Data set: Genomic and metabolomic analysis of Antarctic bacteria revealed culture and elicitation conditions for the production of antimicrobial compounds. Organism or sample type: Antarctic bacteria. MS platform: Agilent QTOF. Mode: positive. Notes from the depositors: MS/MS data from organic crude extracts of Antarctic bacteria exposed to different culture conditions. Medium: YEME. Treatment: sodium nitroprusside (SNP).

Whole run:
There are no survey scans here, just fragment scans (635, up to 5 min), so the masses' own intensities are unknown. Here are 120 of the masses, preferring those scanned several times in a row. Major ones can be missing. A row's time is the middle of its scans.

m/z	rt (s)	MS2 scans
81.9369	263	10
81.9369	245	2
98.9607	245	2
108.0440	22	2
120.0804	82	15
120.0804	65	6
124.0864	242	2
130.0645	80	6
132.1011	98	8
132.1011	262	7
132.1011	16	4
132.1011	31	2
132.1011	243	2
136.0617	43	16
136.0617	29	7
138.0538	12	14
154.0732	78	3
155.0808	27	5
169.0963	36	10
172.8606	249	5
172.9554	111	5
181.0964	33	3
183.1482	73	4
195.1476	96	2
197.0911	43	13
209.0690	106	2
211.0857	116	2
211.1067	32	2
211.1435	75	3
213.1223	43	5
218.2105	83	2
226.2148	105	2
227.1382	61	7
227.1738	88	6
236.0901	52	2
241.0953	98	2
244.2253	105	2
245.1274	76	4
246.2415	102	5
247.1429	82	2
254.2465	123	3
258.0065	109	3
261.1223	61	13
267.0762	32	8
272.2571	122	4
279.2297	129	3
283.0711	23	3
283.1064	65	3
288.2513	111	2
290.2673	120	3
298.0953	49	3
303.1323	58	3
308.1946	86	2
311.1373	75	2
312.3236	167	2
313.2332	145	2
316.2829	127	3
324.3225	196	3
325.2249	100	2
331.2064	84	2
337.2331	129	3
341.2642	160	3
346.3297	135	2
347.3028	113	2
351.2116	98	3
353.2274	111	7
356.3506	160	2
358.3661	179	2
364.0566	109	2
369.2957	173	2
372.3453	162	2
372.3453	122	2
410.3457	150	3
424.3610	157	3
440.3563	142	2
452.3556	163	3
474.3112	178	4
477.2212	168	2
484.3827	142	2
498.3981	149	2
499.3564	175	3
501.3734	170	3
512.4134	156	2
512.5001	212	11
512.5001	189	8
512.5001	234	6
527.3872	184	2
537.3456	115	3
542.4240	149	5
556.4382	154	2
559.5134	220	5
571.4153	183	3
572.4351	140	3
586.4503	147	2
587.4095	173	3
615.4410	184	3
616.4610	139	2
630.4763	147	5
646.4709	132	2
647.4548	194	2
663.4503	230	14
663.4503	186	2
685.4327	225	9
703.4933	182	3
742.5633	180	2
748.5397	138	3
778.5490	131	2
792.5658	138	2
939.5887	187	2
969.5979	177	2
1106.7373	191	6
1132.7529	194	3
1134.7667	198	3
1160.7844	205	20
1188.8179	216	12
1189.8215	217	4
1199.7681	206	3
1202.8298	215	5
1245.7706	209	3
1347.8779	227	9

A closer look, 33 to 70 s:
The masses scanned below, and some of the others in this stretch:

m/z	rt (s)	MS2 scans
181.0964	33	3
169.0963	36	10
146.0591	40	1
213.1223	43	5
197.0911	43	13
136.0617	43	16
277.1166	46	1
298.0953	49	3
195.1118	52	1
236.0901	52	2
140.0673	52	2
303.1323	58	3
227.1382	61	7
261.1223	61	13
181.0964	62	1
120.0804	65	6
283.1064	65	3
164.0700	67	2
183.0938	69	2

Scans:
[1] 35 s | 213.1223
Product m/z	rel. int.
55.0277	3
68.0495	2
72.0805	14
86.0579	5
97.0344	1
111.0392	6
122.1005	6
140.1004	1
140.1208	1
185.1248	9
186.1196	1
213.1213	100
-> Ion formula probably C10H17N2O3+.

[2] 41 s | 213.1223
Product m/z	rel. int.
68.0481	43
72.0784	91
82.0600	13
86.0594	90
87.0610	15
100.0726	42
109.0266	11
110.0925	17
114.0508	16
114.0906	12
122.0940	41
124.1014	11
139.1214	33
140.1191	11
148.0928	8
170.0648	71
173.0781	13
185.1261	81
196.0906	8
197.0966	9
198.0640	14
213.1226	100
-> Likely formula C10H16N2O3 ([M+H]+, ion C10H17N2O3+).

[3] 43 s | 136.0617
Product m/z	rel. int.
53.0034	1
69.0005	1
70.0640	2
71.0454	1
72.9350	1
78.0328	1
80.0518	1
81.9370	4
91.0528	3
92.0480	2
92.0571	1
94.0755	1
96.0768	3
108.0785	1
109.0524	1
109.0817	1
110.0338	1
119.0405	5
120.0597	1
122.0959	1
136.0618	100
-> The ion is C5H6N5+. This scan alone may not settle the call.

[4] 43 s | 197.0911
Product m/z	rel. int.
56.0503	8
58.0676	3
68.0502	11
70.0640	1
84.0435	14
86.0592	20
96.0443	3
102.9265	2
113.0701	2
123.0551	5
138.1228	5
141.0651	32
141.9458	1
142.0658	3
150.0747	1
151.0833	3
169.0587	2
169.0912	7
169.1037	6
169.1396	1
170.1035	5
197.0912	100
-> The ion is C9H13N2O3+. Estimated probability 0.99.
Structure candidates, most likely first:
  CC=C1NC(=O)C2CC(O)CN2C1=O as [M+H]+ (in silico), p=0.11
  O=C1NC(CCO)C(=O)N2CC(O)CC12 as [M+H-H2O]+, p=0.05
  none of these, p=0.84
Peak assignments:
  197.0912 = C9H13N2O3+ (precursor)
  169.0587 = C7H9N2O3+ (loss of C2H4)
  141.0651 = C6H9N2O2+ (loss of C3H4O)
  123.0551 = C6H7N2O+ (loss of C3H6O2)
  113.0701 = C5H9N2O+ (loss of C4H4O2)
  96.0443 = C5H6NO+ (loss of C4H7NO2)
  86.0592 = C4H8NO+ (loss of C5H5NO2)
  84.0435 = C4H6NO+ (loss of C5H7NO2)
  68.0502 = C4H6N+ (loss of C5H7NO3)
  56.0503 = C3H6N+ (loss of C6H7NO3)

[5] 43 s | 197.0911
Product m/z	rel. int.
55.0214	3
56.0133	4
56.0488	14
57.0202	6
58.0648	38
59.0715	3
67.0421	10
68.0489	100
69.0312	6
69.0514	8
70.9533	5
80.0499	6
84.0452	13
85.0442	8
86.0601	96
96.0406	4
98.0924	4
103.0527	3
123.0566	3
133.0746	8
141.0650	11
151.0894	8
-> Likely formula C9H12N2O3 ([M+H]+, ion C9H13N2O3+). Estimated probability 0.89.
Structure candidates for C9H12N2O3 [M+H]+, most likely first:
  C=CCN1C(=O)N2CCCC2(O)C1=O, p=0.04
  C=CCN1C(=O)C2CC(O)CN2C1=O (in silico), p=0.03
  C=CC1NC(=O)C2CC(O)CN2C1=O (in silico), p=0.03
  O=C1C2CC(O)CN2C(=O)N1C1CC1 (in silico), p=0.03
  none of these, p=0.87
Peak assignments:
  141.0650 = C6H9N2O2+ (loss of C3H4O)
  133.0746 = C8H9N2+ (loss of CH2O2 + H2O)
  86.0601 = C4H8NO+ (loss of C5H5NO2)
  84.0452 = C4H6NO+ (loss of C5H7NO2)
  80.0499 = C5H6N+ (loss of C4H7NO3)
  68.0489 = C4H6N+ (loss of C5H7NO3)
  58.0648 = C3H8N+ (loss of C6H5NO3)
  56.0488 = C3H6N+ (loss of C6H7NO3)
  56.0133 = C2H2NO+ (loss of C7H11NO2)

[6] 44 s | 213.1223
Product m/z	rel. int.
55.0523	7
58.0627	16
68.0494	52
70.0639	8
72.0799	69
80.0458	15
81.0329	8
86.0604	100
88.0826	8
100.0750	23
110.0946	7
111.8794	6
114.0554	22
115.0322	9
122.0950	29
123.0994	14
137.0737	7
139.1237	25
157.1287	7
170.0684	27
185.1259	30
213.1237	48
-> Likely formula C10H16N2O3 ([M+H]+, ion C10H17N2O3+). Estimated probability 0.96.
Structure candidates for C10H16N2O3 [M+H]+, most likely first:
  CC(C)C1NC(=O)C2CC(O)CN2C1=O, p=0.48
  CC(C)C1NC(=O)C2C(O)CCN2C1=O, p=0.06
  none of these, p=0.46
Peak assignments:
  213.1237 = C10H17N2O3+ (precursor)
  139.1237 = C8H15N2+ (loss of C2H2O3)
  122.0950 = C8H12N+ (loss of C2H5NO3)
  114.0554 = C5H8NO2+ (loss of C5H9NO)
  110.0946 = C7H12N+ (loss of C3H5NO3)
  100.0750 = C5H10NO+ (loss of C5H7NO2)
  86.0604 = C4H8NO+ (loss of C6H9NO2)
  81.0329 = C5H5O+ (loss of C5H12N2O2)
  72.0799 = C4H10N+ (loss of C6H7NO3)
  70.0639 = C4H8N+ (loss of C6H9NO3)
  68.0494 = C4H6N+ (loss of C6H11NO3)

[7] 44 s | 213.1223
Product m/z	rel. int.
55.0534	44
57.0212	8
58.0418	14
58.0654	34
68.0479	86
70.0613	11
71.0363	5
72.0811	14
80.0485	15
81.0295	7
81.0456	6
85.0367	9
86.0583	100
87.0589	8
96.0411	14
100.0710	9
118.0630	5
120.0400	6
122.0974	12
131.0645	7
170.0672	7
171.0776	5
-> Likely formula C10H16N2O3 ([M+H]+, ion C10H17N2O3+). Estimated probability 0.95.
Structure candidates for C10H16N2O3 [M+H]+, most likely first:
  CC(C)C1NC(=O)C2CC(O)CN2C1=O, p=0.49
  CC(C)C1NC(=O)C2C(O)CCN2C1=O, p=0.10
  none of these, p=0.41
Peak assignments:
  122.0974 = C8H12N+ (loss of C2H5NO3)
  86.0583 = C4H8NO+ (loss of C6H9NO2)
  81.0456 = C4H5N2+ (loss of C6H12O3)
  80.0485 = C5H6N+ (loss of C5H11NO3)
  72.0811 = C4H10N+ (loss of C6H7NO3)
  68.0479 = C4H6N+ (loss of C6H11NO3)
  58.0654 = C3H8N+ (loss of C7H9NO3)
  55.0534 = C4H7+ (loss of C6H10N2O3)

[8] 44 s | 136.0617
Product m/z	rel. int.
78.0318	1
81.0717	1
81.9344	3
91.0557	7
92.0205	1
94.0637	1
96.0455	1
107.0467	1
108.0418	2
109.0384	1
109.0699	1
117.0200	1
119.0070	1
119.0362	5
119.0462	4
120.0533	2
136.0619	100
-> The ion is C5H6N5+. This scan alone may not settle the call.

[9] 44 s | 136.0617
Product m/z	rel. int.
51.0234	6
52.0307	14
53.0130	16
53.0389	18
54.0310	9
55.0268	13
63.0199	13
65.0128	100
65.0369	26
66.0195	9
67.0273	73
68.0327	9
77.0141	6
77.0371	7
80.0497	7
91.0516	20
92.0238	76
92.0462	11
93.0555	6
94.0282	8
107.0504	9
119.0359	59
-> Tentative: Adenine (C5H5N5, [M+H]+), Nc1ncnc2[nH]cnc12, or a close isomer.
Peak assignments:
  119.0359 = C5H3N4+ (loss of NH3)
  92.0238 = C4H2N3+ (loss of CH4N2)
  77.0141 = C4HN2+ (loss of CH5N3)
  67.0273 = C3H3N2+ (loss of C2H3N3)
  65.0128 = C3HN2+ (loss of C2H5N3)
  53.0130 = C2HN2+ (loss of C3H5N3)

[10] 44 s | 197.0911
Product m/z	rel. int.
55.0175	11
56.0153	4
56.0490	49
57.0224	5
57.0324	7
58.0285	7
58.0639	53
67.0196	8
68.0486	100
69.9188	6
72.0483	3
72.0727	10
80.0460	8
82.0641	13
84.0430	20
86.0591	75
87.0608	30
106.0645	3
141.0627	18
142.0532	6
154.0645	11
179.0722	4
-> Likely formula C9H12N2O3 ([M+H]+, ion C9H13N2O3+). Estimated probability 0.88.
Structure candidates for C9H12N2O3 [M+H]+, most likely first:
  C=CCN1C(=O)N2CCCC2(O)C1=O, p=0.04
  C=CCN1C(=O)C2CC(O)CN2C1=O (in silico), p=0.03
  C=CC1NC(=O)C2CC(O)CN2C1=O (in silico), p=0.03
  O=C1C2CC(O)CN2C(=O)N1C1CC1 (in silico), p=0.03
  none of these, p=0.87
Peak assignments:
  86.0591 = C4H8NO+ (loss of C5H5NO2)
  84.0430 = C4H6NO+ (loss of C5H7NO2)
  82.0641 = C5H8N+ (loss of C4H5NO3)
  68.0486 = C4H6N+ (loss of C5H7NO3)
  58.0639 = C3H8N+ (loss of C6H5NO3)
  58.0285 = C2H4NO+ (loss of C7H9NO2)
  57.0324 = C3H5O+ (loss of C6H8N2O2)
  56.0490 = C3H6N+ (loss of C6H7NO3)
  55.0175 = C3H3O+ (loss of C6H10N2O2)

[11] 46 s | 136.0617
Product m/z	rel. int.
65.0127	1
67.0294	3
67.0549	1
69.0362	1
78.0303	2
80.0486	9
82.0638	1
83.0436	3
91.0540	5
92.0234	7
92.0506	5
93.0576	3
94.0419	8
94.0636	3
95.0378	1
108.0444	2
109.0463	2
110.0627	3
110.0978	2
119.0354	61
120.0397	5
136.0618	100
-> The ion is C5H6N5+. This scan alone may not settle the call. Estimated probability 0.98.
Peak assignments:
  136.0618 = C5H6N5+ (precursor)
  119.0354 = C5H3N4+ (loss of NH3)
  92.0234 = C4H2N3+ (loss of CH4N2)
  67.0294 = C3H3N2+ (loss of C2H3N3)

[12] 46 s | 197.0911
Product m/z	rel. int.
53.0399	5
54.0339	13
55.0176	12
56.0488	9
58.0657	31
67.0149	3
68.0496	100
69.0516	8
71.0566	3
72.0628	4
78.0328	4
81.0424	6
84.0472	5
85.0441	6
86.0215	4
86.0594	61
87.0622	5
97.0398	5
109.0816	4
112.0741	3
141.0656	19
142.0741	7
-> Likely formula C9H12N2O3 ([M+H]+, ion C9H13N2O3+). Estimated probability 0.88.
Structure candidates for C9H12N2O3 [M+H]+, most likely first:
  C=CCN1C(=O)N2CCCC2(O)C1=O, p=0.04
  C=CCN1C(=O)C2CC(O)CN2C1=O (in silico), p=0.03
  C=CC1NC(=O)C2CC(O)CN2C1=O (in silico), p=0.03
  O=C1C2CC(O)CN2C(=O)N1C1CC1 (in silico), p=0.03
  none of these, p=0.87
Peak assignments:
  141.0656 = C6H9N2O2+ (loss of C3H4O)
  97.0398 = C4H5N2O+ (loss of C5H8O2)
  86.0594 = C4H8NO+ (loss of C5H5NO2)
  78.0328 = C5H4N+ (loss of C4H9NO3)
  68.0496 = C4H6N+ (loss of C5H7NO3)
  58.0657 = C3H8N+ (loss of C6H5NO3)
  56.0488 = C3H6N+ (loss of C6H7NO3)
  55.0176 = C3H3O+ (loss of C6H10N2O2)
  54.0339 = C3H4N+ (loss of C6H9NO3)
  53.0399 = C4H5+ (loss of C5H8N2O3)

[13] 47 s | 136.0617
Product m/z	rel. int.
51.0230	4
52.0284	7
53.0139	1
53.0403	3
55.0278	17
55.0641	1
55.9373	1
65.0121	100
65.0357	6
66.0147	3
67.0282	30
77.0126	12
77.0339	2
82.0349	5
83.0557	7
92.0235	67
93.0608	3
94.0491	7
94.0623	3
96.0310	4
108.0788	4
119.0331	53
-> [M+H]+, C5H5N5, Nc1ncnc2[nH]cnc12, Adenine [level 2].
Peak assignments:
  92.0235 = C4H2N3+ (loss of CH4N2)
  77.0126 = C4HN2+ (loss of CH5N3)
  67.0282 = C3H3N2+ (loss of C2H3N3)
  65.0121 = C3HN2+ (loss of C2H5N3)
  55.0278 = C2H3N2+ (loss of C3H3N3)
  53.0139 = C2HN2+ (loss of C3H5N3)

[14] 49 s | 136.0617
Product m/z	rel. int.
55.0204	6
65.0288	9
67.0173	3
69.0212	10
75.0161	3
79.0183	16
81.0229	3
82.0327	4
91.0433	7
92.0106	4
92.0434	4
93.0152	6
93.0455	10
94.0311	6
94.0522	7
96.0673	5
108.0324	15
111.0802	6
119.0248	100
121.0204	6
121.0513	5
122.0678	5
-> Ion formula probably C5H6N5+. This scan alone may not settle the call.

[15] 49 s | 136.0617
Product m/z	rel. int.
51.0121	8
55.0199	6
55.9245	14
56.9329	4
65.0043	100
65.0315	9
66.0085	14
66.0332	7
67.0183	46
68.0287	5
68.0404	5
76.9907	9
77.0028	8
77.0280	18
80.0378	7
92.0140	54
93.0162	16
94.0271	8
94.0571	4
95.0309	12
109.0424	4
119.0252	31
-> Ion formula probably C5H6N5+. This scan alone may not settle the call. Some main peaks are unassigned, so the spectrum may be mixed.

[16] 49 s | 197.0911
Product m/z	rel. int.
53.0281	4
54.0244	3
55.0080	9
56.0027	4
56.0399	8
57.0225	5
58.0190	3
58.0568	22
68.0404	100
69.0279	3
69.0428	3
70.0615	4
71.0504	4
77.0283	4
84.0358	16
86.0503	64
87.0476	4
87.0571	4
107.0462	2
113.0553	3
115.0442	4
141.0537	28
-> Ion formula probably C9H13N2O3+. This scan alone may not settle the call. Some main peaks are unassigned, so the spectrum may be mixed.

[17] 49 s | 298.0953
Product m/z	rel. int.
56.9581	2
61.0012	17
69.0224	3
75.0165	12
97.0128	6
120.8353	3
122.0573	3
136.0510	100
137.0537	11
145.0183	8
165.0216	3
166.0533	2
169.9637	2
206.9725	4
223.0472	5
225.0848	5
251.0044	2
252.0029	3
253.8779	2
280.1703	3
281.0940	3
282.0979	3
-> Likely 5'-methylthioadenosine, CSCC1OC(n2cnc3c(N)ncnc32)C(O)C1O (C11H15N5O3S, [M+H]+). This scan alone may not settle the call. Estimated probability 0.89.
Structure candidates for C11H15N5O3S [M+H]+, most likely first:
  5'-methylthioadenosine, CSCC1OC(n2cnc3c(N)ncnc32)C(O)C1O, p=0.89
  none of these, p=0.11
Peak assignments:
  136.0510 = C6H6N3O+ (loss of C5H10N2O2S)

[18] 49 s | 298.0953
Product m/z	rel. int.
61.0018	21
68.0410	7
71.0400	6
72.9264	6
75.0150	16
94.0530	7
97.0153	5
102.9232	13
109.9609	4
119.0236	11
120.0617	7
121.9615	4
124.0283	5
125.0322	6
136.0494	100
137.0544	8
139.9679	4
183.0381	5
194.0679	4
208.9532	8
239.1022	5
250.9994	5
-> Likely 5'-methylthioadenosine, CSCC1OC(n2cnc3c(N)ncnc32)C(O)C1O (C11H15N5O3S, [M+H]+). Estimated probability 0.89. Likely class: 5'-deoxyribonucleosides. This scan alone may not settle the call.
Structure candidates for C11H15N5O3S [M+H]+, most likely first:
  5'-methylthioadenosine, CSCC1OC(n2cnc3c(N)ncnc32)C(O)C1O, p=0.89
  none of these, p=0.11
Peak assignments:
  136.0494 = C6H6N3O+ (loss of C5H10N2O2S)

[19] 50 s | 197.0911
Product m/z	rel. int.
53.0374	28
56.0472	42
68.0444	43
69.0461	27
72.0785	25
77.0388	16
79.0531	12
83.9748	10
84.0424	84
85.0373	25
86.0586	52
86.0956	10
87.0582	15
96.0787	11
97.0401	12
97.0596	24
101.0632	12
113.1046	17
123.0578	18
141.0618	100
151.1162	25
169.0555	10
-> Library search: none. Formula: undetermined. Small ions: 97.0401 C4H5N2O+, 86.0956 C5H12N+, 86.0586 C4H8NO+, 77.0388 C6H5+, 69.0461 C3H5N2+.

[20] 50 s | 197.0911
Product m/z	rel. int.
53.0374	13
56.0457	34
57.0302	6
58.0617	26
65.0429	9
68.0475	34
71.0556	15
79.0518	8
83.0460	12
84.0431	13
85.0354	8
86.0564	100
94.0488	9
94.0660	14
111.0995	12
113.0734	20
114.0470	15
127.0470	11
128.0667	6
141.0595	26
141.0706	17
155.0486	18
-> Ion formula probably C9H13N2O3+. Some main peaks are unassigned, so the spectrum may be mixed.

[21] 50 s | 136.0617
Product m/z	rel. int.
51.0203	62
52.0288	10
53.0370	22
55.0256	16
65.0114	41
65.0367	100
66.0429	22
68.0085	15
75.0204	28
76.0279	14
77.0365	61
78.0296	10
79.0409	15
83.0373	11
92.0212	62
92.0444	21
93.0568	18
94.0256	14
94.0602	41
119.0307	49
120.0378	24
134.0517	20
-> Ion formula probably C5H6N5+. Some main peaks are unassigned, so the spectrum may be mixed.

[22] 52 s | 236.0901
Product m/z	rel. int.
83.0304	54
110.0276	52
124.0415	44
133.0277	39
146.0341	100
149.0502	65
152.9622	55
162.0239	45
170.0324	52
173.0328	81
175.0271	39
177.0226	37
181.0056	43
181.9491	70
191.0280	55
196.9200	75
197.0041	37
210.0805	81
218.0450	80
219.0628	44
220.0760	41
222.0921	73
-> The ion is C12H14NO4+. This scan alone may not settle the call.

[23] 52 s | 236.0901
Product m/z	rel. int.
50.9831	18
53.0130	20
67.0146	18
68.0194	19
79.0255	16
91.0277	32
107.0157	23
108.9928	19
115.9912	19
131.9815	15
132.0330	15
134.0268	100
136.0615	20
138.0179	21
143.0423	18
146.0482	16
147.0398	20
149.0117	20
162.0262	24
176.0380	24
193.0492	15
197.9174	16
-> Ion formula probably C12H14NO4+. This scan alone may not settle the call. Some main peaks are unassigned, so the spectrum may be mixed.

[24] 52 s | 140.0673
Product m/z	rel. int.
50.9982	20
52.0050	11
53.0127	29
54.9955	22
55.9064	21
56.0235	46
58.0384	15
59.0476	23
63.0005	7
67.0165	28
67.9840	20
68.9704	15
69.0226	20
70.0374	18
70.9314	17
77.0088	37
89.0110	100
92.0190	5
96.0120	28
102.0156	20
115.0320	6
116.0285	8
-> Ion formula probably C5H11NNaO2+. This scan alone may not settle the call. Some main peaks are unassigned, so the spectrum may be mixed.

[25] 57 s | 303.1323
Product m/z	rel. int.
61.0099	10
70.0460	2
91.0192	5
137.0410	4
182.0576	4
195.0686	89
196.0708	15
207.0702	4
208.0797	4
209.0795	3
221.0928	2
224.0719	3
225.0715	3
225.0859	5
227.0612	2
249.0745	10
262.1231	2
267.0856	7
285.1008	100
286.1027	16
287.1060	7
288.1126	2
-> Ion C16H19N2O4+; neutral C16H18N2O4, RDBE 9; structure open.
Peak assignments:
  225.0859 = C10H13N2O4+ (loss of C6H6)

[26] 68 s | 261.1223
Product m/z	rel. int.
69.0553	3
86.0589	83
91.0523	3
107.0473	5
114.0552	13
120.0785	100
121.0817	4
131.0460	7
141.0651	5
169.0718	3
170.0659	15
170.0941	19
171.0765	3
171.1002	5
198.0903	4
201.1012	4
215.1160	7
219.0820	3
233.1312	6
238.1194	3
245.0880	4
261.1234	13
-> Likely formula C14H16N2O3 ([M+H]+, ion C14H17N2O3+). Estimated probability 0.96.
Structure candidates for C14H16N2O3 [M+H]+, most likely first:
  cyclo(Phe-4-Hyp), O=C1C(Cc2ccccc2)N=C(O)C2CC(O)CN12, p=0.47
  cyclo(-L-Phe-D-6-Hyp), O=C1C(Cc2ccccc2)N=C(O)C2(O)CCCN12, p=0.25
  3S-hydroxylcyclo(S-Pro-S-Phe), O=C1NC(Cc2ccccc2)C(=O)N2C(O)CCC12, p=0.06
  none of these, p=0.22
Peak assignments:
  261.1234 = C14H17N2O3+ (precursor)
  215.1160 = C13H15N2O+ (loss of CH2O2)
  198.0903 = C13H12NO+ (loss of CH5NO2)
  141.0651 = C6H9N2O2+ (loss of C8H8O)
  131.0460 = C4H7N2O3+ (loss of C10H10)
  114.0552 = C5H8NO2+ (loss of C9H9NO)
  107.0473 = C7H7O+ (loss of C7H10N2O2)
  86.0589 = C4H8NO+ (loss of C10H9NO2)

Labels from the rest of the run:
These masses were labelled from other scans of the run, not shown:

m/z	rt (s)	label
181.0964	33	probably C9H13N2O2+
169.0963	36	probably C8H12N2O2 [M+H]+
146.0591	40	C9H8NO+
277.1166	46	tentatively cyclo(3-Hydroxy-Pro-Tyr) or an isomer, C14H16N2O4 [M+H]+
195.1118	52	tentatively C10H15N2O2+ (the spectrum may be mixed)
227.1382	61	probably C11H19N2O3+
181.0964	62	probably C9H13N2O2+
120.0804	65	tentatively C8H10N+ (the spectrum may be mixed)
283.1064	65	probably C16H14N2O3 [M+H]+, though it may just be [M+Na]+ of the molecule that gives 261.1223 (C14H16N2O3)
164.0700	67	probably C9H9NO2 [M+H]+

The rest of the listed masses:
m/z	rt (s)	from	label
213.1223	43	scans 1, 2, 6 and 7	probably C10H16N2O3 [M+H]+
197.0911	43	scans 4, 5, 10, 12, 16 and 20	probably C9H12N2O3 [M+H]+
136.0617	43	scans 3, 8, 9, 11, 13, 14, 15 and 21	putatively Adenine, C5H5N5 [M+H]+
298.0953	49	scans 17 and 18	likely 5'-methylthioadenosine, C11H15N5O3S [M+H]+
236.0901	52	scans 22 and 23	probably C12H14NO4+
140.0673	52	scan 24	tentatively C5H11NNaO2+ (the spectrum may be mixed)
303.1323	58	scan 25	C16H19N2O4+
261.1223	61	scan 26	probably C14H16N2O3 [M+H]+
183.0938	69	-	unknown